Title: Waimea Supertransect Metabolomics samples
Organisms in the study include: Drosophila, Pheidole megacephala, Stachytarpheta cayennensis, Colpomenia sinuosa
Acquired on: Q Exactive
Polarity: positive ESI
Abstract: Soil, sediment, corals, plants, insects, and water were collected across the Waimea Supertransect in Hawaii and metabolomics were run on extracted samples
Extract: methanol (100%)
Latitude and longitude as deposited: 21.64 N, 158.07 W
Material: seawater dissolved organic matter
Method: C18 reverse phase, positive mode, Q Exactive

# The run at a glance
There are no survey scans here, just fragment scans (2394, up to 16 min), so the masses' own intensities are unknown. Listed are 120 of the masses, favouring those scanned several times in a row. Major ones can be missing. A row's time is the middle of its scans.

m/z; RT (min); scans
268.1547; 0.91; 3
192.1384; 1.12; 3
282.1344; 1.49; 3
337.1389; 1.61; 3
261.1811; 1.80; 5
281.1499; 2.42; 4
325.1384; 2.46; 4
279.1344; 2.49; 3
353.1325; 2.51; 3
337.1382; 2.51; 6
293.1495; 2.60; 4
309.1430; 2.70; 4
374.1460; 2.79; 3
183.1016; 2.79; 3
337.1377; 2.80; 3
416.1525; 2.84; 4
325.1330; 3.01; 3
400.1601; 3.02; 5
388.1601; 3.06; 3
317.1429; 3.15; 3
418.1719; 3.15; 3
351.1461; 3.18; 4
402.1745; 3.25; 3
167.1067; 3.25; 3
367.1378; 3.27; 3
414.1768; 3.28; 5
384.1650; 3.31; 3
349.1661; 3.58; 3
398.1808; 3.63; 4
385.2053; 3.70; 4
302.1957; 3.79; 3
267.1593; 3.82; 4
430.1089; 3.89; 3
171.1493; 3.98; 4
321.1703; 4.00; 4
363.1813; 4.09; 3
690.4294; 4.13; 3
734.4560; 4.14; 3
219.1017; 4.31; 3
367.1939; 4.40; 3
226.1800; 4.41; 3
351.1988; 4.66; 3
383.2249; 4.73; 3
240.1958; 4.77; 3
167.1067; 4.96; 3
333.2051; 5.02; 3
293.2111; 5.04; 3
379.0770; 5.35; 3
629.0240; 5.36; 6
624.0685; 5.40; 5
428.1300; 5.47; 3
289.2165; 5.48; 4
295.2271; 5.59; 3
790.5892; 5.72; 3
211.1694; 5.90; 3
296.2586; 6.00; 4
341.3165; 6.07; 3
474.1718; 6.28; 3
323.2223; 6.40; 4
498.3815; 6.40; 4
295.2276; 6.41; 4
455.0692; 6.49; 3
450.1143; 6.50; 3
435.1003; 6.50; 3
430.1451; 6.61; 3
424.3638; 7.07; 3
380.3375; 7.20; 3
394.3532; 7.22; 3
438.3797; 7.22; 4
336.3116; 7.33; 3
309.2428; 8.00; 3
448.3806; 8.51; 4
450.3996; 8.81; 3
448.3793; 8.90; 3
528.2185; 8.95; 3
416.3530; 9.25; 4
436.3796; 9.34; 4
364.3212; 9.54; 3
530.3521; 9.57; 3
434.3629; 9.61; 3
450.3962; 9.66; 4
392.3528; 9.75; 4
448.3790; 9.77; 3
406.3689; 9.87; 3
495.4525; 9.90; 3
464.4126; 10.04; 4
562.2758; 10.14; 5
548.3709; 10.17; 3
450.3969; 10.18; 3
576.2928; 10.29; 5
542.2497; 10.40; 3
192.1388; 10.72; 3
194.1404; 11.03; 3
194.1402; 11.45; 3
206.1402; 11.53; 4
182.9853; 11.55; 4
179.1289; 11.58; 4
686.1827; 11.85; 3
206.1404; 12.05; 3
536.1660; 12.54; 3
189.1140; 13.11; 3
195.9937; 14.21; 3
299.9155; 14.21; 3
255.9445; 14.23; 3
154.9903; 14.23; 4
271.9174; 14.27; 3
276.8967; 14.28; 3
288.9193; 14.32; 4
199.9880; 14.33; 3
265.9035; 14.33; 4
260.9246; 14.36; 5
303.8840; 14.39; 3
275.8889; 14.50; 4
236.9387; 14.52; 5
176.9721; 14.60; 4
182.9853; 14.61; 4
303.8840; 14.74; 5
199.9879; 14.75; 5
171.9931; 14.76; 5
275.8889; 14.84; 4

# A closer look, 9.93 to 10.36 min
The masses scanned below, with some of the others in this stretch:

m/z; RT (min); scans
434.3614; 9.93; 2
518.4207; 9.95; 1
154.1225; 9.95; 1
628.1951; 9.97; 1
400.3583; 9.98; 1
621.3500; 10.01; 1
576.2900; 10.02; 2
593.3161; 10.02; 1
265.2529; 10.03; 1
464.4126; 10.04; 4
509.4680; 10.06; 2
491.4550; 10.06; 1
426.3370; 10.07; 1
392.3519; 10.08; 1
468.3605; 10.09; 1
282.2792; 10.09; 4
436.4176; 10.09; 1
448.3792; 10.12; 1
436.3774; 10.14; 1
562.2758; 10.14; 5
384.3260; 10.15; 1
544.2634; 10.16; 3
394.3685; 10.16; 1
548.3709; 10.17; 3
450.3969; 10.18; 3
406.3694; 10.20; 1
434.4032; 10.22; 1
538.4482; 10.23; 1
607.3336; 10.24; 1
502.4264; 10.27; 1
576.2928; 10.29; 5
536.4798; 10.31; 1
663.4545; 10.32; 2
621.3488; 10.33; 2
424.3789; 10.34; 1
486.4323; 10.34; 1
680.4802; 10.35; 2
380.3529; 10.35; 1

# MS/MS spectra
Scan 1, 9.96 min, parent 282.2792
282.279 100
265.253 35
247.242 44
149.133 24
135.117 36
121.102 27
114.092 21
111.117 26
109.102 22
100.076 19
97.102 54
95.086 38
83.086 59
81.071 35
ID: Ion formula C18H36NO+; adduct and structure open.
Peak assignments:
- m/z 282.279 precursor
- m/z 265.253 C18H33O+ loss of NH3
- m/z 247.242 C18H31+ loss of H2O + NH3
- m/z 149.133 C11H17+
- m/z 135.117 C10H15+
- m/z 121.102 C9H13+
- m/z 114.092 C6H12NO+
- m/z 111.117 C8H15+
- m/z 109.102 C8H13+
- m/z 100.076 C5H10NO+
- m/z 97.102 C7H13+
- m/z 95.086 C7H11+
- m/z 83.086 C6H11+
- m/z 81.071 C6H9+

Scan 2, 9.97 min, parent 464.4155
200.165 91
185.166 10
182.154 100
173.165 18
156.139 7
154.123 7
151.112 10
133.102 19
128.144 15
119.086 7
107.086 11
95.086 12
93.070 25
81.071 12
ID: Small ions: 156.139 C9H18NO+, 154.123 C9H16NO+, 133.102 C10H13+, 128.144 C8H18N+, 119.086 C9H11+, 107.086 C8H11+, 95.086 C7H11+, 93.070 C7H9+, 81.071 C6H9+. No formula scored well. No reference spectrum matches.

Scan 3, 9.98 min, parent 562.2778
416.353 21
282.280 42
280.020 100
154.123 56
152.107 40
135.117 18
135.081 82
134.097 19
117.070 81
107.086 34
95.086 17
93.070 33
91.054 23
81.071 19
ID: Small ions: 135.117 C10H15+, 135.081 C9H11O+, 134.097 C9H12N+, 117.070 C9H9+, 107.086 C8H11+, 95.086 C7H11+, 93.070 C7H9+, 91.054 C7H7+, 81.071 C6H9+. Possible markers: 91.054 (benzyl or tropylium). No formula scored well. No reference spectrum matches.

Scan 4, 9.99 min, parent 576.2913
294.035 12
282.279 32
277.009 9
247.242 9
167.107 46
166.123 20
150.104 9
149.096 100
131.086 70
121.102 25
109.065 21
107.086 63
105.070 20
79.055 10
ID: Small ions: 131.086 C10H11+, 121.102 C9H13+, 109.065 C7H9O+, 107.086 C8H11+, 105.070 C8H9+, 79.055 C6H7+. Formula candidates: C29H42N3O9+, score 0.18; C27H47NO10P+, score 0.09. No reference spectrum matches.

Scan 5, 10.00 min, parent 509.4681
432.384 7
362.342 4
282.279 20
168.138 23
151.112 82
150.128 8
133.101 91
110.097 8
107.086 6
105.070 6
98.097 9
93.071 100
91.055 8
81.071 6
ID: Ion formula C31H61N2O3+; adduct and structure open. Another ion of the same compound would help confirm this.
Peak assignments:
- m/z 432.384 C28H50NO2+
- m/z 362.342 C24H44NO+
- m/z 282.279 C18H36NO+
- m/z 168.138 C10H18NO+
- m/z 151.112 C10H15O+
- m/z 150.128 C10H16N+
- m/z 133.101 C10H13+
- m/z 110.097 C7H12N+
- m/z 107.086 C8H11+
- m/z 105.070 C8H9+
- m/z 98.097 C6H12N+
- m/z 93.071 C7H9+
- m/z 91.055 C7H7+
- m/z 81.071 C6H9+

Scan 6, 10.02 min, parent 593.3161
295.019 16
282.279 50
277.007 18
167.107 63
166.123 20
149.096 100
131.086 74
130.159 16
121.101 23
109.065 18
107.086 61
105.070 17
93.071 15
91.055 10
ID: Small ions: 131.086 C10H11+, 130.159 C8H20N+, 121.101 C9H13+, 109.065 C7H9O+, 107.086 C8H11+, 105.070 C8H9+, 93.071 C7H9+, 91.055 C7H7+. No formula scored well. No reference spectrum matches.

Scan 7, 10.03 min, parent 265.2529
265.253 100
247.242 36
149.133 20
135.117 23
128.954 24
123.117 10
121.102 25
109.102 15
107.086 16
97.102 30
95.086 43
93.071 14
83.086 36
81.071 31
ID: Ion formula C18H33O+; adduct and structure open. Likely class: Fatty Acyls.
Peak assignments:
- m/z 265.253 precursor
- m/z 247.242 C18H31+ loss of H2O
- m/z 149.133 C11H17+
- m/z 135.117 C10H15+
- m/z 123.117 C9H15+
- m/z 121.102 C9H13+
- m/z 109.102 C8H13+
- m/z 107.086 C8H11+
- m/z 97.102 C7H13+
- m/z 95.086 C7H11+
- m/z 93.071 C7H9+
- m/z 83.086 C6H11+
- m/z 81.071 C6H9+

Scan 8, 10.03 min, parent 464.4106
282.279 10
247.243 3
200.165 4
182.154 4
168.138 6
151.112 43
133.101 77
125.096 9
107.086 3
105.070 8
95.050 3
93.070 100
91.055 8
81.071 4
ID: Likely formula C29H53NO3 ([M+H]+, ion C29H54NO3+).
Peak assignments:
- m/z 282.279 C18H36NO+
- m/z 200.165 C11H22NO2+
- m/z 168.138 C10H18NO+
- m/z 151.112 C10H15O+
- m/z 133.101 C10H13+
- m/z 125.096 C8H13O+
- m/z 105.070 C8H9+
- m/z 93.070 C7H9+
- m/z 91.055 C7H7+

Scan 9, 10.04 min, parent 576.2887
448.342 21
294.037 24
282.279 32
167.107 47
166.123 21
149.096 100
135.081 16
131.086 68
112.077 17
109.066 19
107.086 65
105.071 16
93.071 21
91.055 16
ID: Small ions: 166.123 C10H16NO+, 135.081 C9H11O+, 131.086 C10H11+, 112.077 C6H10NO+, 109.066 C7H9O+, 107.086 C8H11+, 105.071 C8H9+, 93.071 C7H9+, 91.055 C7H7+. Possible markers: 91.055 (benzyl or tropylium). No formula scored well. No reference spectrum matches.

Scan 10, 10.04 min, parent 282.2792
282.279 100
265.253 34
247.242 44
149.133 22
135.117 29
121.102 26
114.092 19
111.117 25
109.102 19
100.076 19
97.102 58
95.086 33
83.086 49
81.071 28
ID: Ion formula C18H36NO+; adduct and structure open.
Peak assignments:
- m/z 282.279 precursor
- m/z 265.253 C18H33O+ loss of NH3
- m/z 247.242 C18H31+ loss of H2O + NH3
- m/z 149.133 C11H17+
- m/z 135.117 C10H15+
- m/z 121.102 C9H13+
- m/z 114.092 C6H12NO+
- m/z 111.117 C8H15+
- m/z 109.102 C8H13+
- m/z 100.076 C5H10NO+
- m/z 97.102 C7H13+
- m/z 95.086 C7H11+
- m/z 83.086 C6H11+
- m/z 81.071 C6H9+

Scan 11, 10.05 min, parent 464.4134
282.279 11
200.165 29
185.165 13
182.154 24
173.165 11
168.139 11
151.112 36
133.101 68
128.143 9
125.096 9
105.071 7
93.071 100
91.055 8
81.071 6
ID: Small ions: 133.101 C10H13+, 128.143 C8H18N+, 125.096 C8H13O+, 105.071 C8H9+, 93.071 C7H9+, 91.055 C7H7+, 81.071 C6H9+. No formula scored well. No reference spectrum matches.

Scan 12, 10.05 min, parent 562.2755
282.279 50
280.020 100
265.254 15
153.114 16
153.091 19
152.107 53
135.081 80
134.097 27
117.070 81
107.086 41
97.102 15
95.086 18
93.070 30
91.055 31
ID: Small ions: 135.081 C9H11O+, 134.097 C9H12N+, 117.070 C9H9+, 107.086 C8H11+, 97.102 C7H13+, 95.086 C7H11+, 93.070 C7H9+, 91.055 C7H7+. Possible markers: 91.055 (benzyl or tropylium). No formula scored well. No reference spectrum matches.

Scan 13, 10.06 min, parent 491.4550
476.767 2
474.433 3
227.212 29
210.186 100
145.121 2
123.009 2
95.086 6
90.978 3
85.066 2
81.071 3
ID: Likely formula C31H58N2O2 ([M+H]+, ion C31H59N2O2+).
Peak assignments:
- m/z 227.212 C13H27N2O+
- m/z 210.186 C13H24NO+
- m/z 95.086 C7H11+

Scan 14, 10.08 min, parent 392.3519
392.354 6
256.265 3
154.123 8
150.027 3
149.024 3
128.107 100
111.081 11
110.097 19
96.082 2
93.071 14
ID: Ion formula C25H46NO2+; adduct and structure open.
Peak assignments:
- m/z 392.354 precursor
- m/z 154.123 C9H16NO+
- m/z 128.107 C7H14NO+
- m/z 111.081 C7H11O+
- m/z 110.097 C7H12N+
- m/z 93.071 C7H9+

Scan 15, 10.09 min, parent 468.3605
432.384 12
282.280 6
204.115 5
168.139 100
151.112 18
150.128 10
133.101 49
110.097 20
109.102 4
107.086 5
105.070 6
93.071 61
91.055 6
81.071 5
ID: Small ions: 150.128 C10H16N+, 133.101 C10H13+, 110.097 C7H12N+, 105.070 C8H9+, 93.071 C7H9+, 91.055 C7H7+. Formula candidates: C27H51NO3P+, score 0.15. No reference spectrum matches.

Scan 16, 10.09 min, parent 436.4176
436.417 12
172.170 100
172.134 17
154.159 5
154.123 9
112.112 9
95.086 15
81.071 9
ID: Tentatively the lipid NAE 26:2 (C28H53NO2, [M+H]+).
Peak assignments:
- m/z 436.417 precursor
- m/z 172.170 C10H22NO+
- m/z 172.134 C9H18NO2+
- m/z 154.159 C10H20N+
- m/z 154.123 C9H16NO+
- m/z 112.112 C7H14N+
- m/z 95.086 C7H11+
- m/z 81.071 C6H9+

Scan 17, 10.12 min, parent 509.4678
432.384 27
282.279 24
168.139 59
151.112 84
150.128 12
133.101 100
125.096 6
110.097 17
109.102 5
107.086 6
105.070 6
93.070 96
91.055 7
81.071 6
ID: Ion formula C31H61N2O3+; adduct and structure open. Another ion of the same compound would help confirm this.
Peak assignments:
- m/z 432.384 C28H50NO2+
- m/z 282.279 C18H36NO+
- m/z 168.139 C10H18NO+
- m/z 151.112 C10H15O+
- m/z 150.128 C10H16N+
- m/z 133.101 C10H13+
- m/z 125.096 C8H13O+
- m/z 110.097 C7H12N+
- m/z 109.102 C8H13+
- m/z 107.086 C8H11+
- m/z 105.070 C8H9+
- m/z 93.070 C7H9+
- m/z 91.055 C7H7+
- m/z 81.071 C6H9+

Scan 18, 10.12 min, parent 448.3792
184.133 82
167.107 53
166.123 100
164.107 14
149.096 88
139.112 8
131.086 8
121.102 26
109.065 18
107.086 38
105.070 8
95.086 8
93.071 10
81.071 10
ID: Ion formula C28H50NO3+; adduct and structure open.
Peak assignments:
- m/z 184.133 C10H18NO2+
- m/z 167.107 C10H15O2+
- m/z 166.123 C10H16NO+
- m/z 164.107 C10H14NO+
- m/z 149.096 C10H13O+
- m/z 139.112 C9H15O+
- m/z 131.086 C10H11+
- m/z 121.102 C9H13+
- m/z 109.065 C7H9O+
- m/z 107.086 C8H11+
- m/z 105.070 C8H9+
- m/z 95.086 C7H11+
- m/z 93.071 C7H9+
- m/z 81.071 C6H9+

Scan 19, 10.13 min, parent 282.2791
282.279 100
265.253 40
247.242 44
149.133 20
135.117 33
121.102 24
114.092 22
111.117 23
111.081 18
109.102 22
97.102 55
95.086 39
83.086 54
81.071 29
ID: Ion formula C18H36NO+; adduct and structure open.
Peak assignments:
- m/z 282.279 precursor
- m/z 265.253 C18H33O+ loss of NH3
- m/z 247.242 C18H31+ loss of H2O + NH3
- m/z 149.133 C11H17+
- m/z 135.117 C10H15+
- m/z 121.102 C9H13+
- m/z 114.092 C6H12NO+
- m/z 111.117 C8H15+
- m/z 111.081 C7H11O+
- m/z 109.102 C8H13+
- m/z 97.102 C7H13+
- m/z 95.086 C7H11+
- m/z 83.086 C6H11+
- m/z 81.071 C6H9+

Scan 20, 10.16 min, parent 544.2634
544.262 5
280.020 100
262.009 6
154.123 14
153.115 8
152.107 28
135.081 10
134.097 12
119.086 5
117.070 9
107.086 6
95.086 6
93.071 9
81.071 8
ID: Small ions: 154.123 C9H16NO+, 135.081 C9H11O+, 134.097 C9H12N+, 119.086 C9H11+, 117.070 C9H9+, 107.086 C8H11+, 95.086 C7H11+, 93.071 C7H9+, 81.071 C6H9+. Formula candidates: C32H38N3O3S+, score 0.24. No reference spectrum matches.

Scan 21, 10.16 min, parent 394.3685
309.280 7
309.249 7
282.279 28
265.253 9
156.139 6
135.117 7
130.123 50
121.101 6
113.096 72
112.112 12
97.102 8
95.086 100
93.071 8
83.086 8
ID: Likely formula C25H47NO2 ([M+H]+, ion C25H48NO2+).
Peak assignments:
- m/z 309.280 C20H37O2+ loss of C5H11N
- m/z 265.253 C18H33O+
- m/z 156.139 C9H18NO+
- m/z 135.117 C10H15+
- m/z 130.123 C7H16NO+
- m/z 121.101 C9H13+
- m/z 113.096 C7H13O+
- m/z 112.112 C7H14N+
- m/z 97.102 C7H13+
- m/z 95.086 C7H11+
- m/z 93.071 C7H9+
- m/z 83.086 C6H11+

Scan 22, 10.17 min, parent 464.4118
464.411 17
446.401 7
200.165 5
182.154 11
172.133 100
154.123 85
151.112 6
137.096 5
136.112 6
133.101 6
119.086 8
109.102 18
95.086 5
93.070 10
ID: Level 3: related to FA 20:1 amide of gamma-aminobutyric acid, with +C5H8 (+68.0626 Da). So [M+H]+ of C29H53NO3. The formula is firmer than the structure.
Peak assignments:
- m/z 464.411 precursor
- m/z 172.133 C9H18NO2+
- m/z 154.123 C9H16NO+
- m/z 109.102 C8H13+
- m/z 95.086 C7H11+
- m/z 93.070 C7H9+

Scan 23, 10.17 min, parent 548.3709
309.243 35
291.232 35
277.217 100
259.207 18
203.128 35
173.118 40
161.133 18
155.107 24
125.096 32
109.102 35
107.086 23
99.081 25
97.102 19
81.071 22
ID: Formula candidates: C28H55NO7P+, score 0.57. The first would be C28H54NO7P as [M+H]+. Assuming C28H55NO7P+: peaks explained: 309.243 C19H33O3+, 291.232 C19H31O2+, 277.217 C18H29O2+, 259.207 C18H27O+, 203.128 C10H19O4+, 173.118 C9H17O3+, 161.133 C12H17+, 155.107 C9H15O2+, 125.096 C8H13O+, 109.102 C8H13+, 107.086 C8H11+, 99.081 C6H11O+, 97.102 C7H13+, 81.071 C6H9+. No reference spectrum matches.

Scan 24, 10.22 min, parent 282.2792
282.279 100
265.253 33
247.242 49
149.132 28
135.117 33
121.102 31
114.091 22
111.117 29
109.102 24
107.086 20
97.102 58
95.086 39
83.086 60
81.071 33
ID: Ion formula C18H36NO+; adduct and structure open.
Peak assignments:
- m/z 282.279 precursor
- m/z 265.253 C18H33O+ loss of NH3
- m/z 247.242 C18H31+ loss of H2O + NH3
- m/z 149.132 C11H17+
- m/z 135.117 C10H15+
- m/z 121.102 C9H13+
- m/z 114.091 C6H12NO+
- m/z 111.117 C8H15+
- m/z 109.102 C8H13+
- m/z 107.086 C8H11+
- m/z 97.102 C7H13+
- m/z 95.086 C7H11+
- m/z 83.086 C6H11+
- m/z 81.071 C6H9+

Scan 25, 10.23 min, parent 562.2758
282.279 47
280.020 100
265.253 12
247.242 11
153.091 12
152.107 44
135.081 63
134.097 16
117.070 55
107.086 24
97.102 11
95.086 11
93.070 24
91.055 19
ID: Small ions: 134.097 C9H12N+, 117.070 C9H9+, 107.086 C8H11+, 97.102 C7H13+, 95.086 C7H11+, 93.070 C7H9+, 91.055 C7H7+. Possible markers: 91.055 (benzyl or tropylium). No formula scored well. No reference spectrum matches.

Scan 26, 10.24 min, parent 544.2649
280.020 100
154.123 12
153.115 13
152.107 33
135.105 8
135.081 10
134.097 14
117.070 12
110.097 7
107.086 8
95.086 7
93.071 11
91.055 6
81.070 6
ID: Small ions: 134.097 C9H12N+, 117.070 C9H9+, 110.097 C7H12N+, 107.086 C8H11+, 95.086 C7H11+, 93.071 C7H9+, 91.055 C7H7+, 81.070 C6H9+. No formula scored well. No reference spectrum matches.

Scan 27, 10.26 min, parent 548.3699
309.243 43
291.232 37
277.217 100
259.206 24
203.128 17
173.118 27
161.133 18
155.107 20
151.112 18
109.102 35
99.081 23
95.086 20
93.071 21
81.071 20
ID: Small ions: 173.118 C9H17O3+, 161.133 C12H17+, 151.112 C10H15O+, 109.102 C8H13+, 99.081 C6H11O+, 95.086 C7H11+, 93.071 C7H9+, 81.071 C6H9+. Formula candidates: C30H50N3O6+, score 0.43. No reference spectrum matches.

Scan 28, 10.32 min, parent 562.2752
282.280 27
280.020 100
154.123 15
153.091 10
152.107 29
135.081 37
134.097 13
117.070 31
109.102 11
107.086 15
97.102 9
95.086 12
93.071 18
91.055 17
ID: Small ions: 134.097 C9H12N+, 117.070 C9H9+, 109.102 C8H13+, 107.086 C8H11+, 97.102 C7H13+, 95.086 C7H11+, 93.071 C7H9+, 91.055 C7H7+. Possible markers: 91.055 (benzyl or tropylium). No formula scored well. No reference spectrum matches.

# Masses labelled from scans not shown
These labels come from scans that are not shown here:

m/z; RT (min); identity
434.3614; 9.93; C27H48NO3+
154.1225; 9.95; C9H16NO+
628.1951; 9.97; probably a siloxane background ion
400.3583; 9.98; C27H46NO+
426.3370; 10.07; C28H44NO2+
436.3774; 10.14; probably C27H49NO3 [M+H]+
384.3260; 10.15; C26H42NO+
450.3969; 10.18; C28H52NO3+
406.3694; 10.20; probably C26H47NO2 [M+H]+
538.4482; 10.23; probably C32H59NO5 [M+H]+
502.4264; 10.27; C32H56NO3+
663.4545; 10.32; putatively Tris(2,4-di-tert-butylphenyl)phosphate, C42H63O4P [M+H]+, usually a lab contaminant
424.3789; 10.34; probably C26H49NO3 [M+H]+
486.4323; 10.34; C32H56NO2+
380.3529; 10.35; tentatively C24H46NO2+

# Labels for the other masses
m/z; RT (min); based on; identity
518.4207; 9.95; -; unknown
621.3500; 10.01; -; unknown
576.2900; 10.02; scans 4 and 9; unknown
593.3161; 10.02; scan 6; unknown
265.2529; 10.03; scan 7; C18H33O+
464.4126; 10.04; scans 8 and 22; probably C29H53NO3 [M+H]+
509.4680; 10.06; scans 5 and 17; probably C31H61N2O3+
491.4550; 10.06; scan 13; probably C31H58N2O2 [M+H]+
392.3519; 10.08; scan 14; C25H46NO2+
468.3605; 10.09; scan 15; unknown
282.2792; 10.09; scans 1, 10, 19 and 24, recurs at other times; C18H36NO+ (perhaps background, or a peak's tail)
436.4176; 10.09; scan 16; tentatively NAE 26:2, C28H53NO2 [M+H]+
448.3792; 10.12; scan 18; C28H50NO3+
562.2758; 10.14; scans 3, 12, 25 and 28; unknown
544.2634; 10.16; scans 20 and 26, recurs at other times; unknown (perhaps background, or a peak's tail)
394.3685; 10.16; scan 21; probably C25H47NO2 [M+H]+
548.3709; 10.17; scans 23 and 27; unknown
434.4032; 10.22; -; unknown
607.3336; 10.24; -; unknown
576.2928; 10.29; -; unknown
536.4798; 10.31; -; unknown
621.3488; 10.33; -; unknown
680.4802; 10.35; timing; probably [M+NH4]+ of the molecule that gives 663.4545 (putatively Tris(2,4-di-tert-butylphenyl)phosphate), usually a lab contaminant

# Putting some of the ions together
- At 10.32 min, 2 masses probably come from one molecule, putatively Tris(2,4-di-tert-butylphenyl)phosphate (C42H63O4P), usually a lab contaminant: 663.4545 [M+H]+ and 680.4802 [M+NH4]+.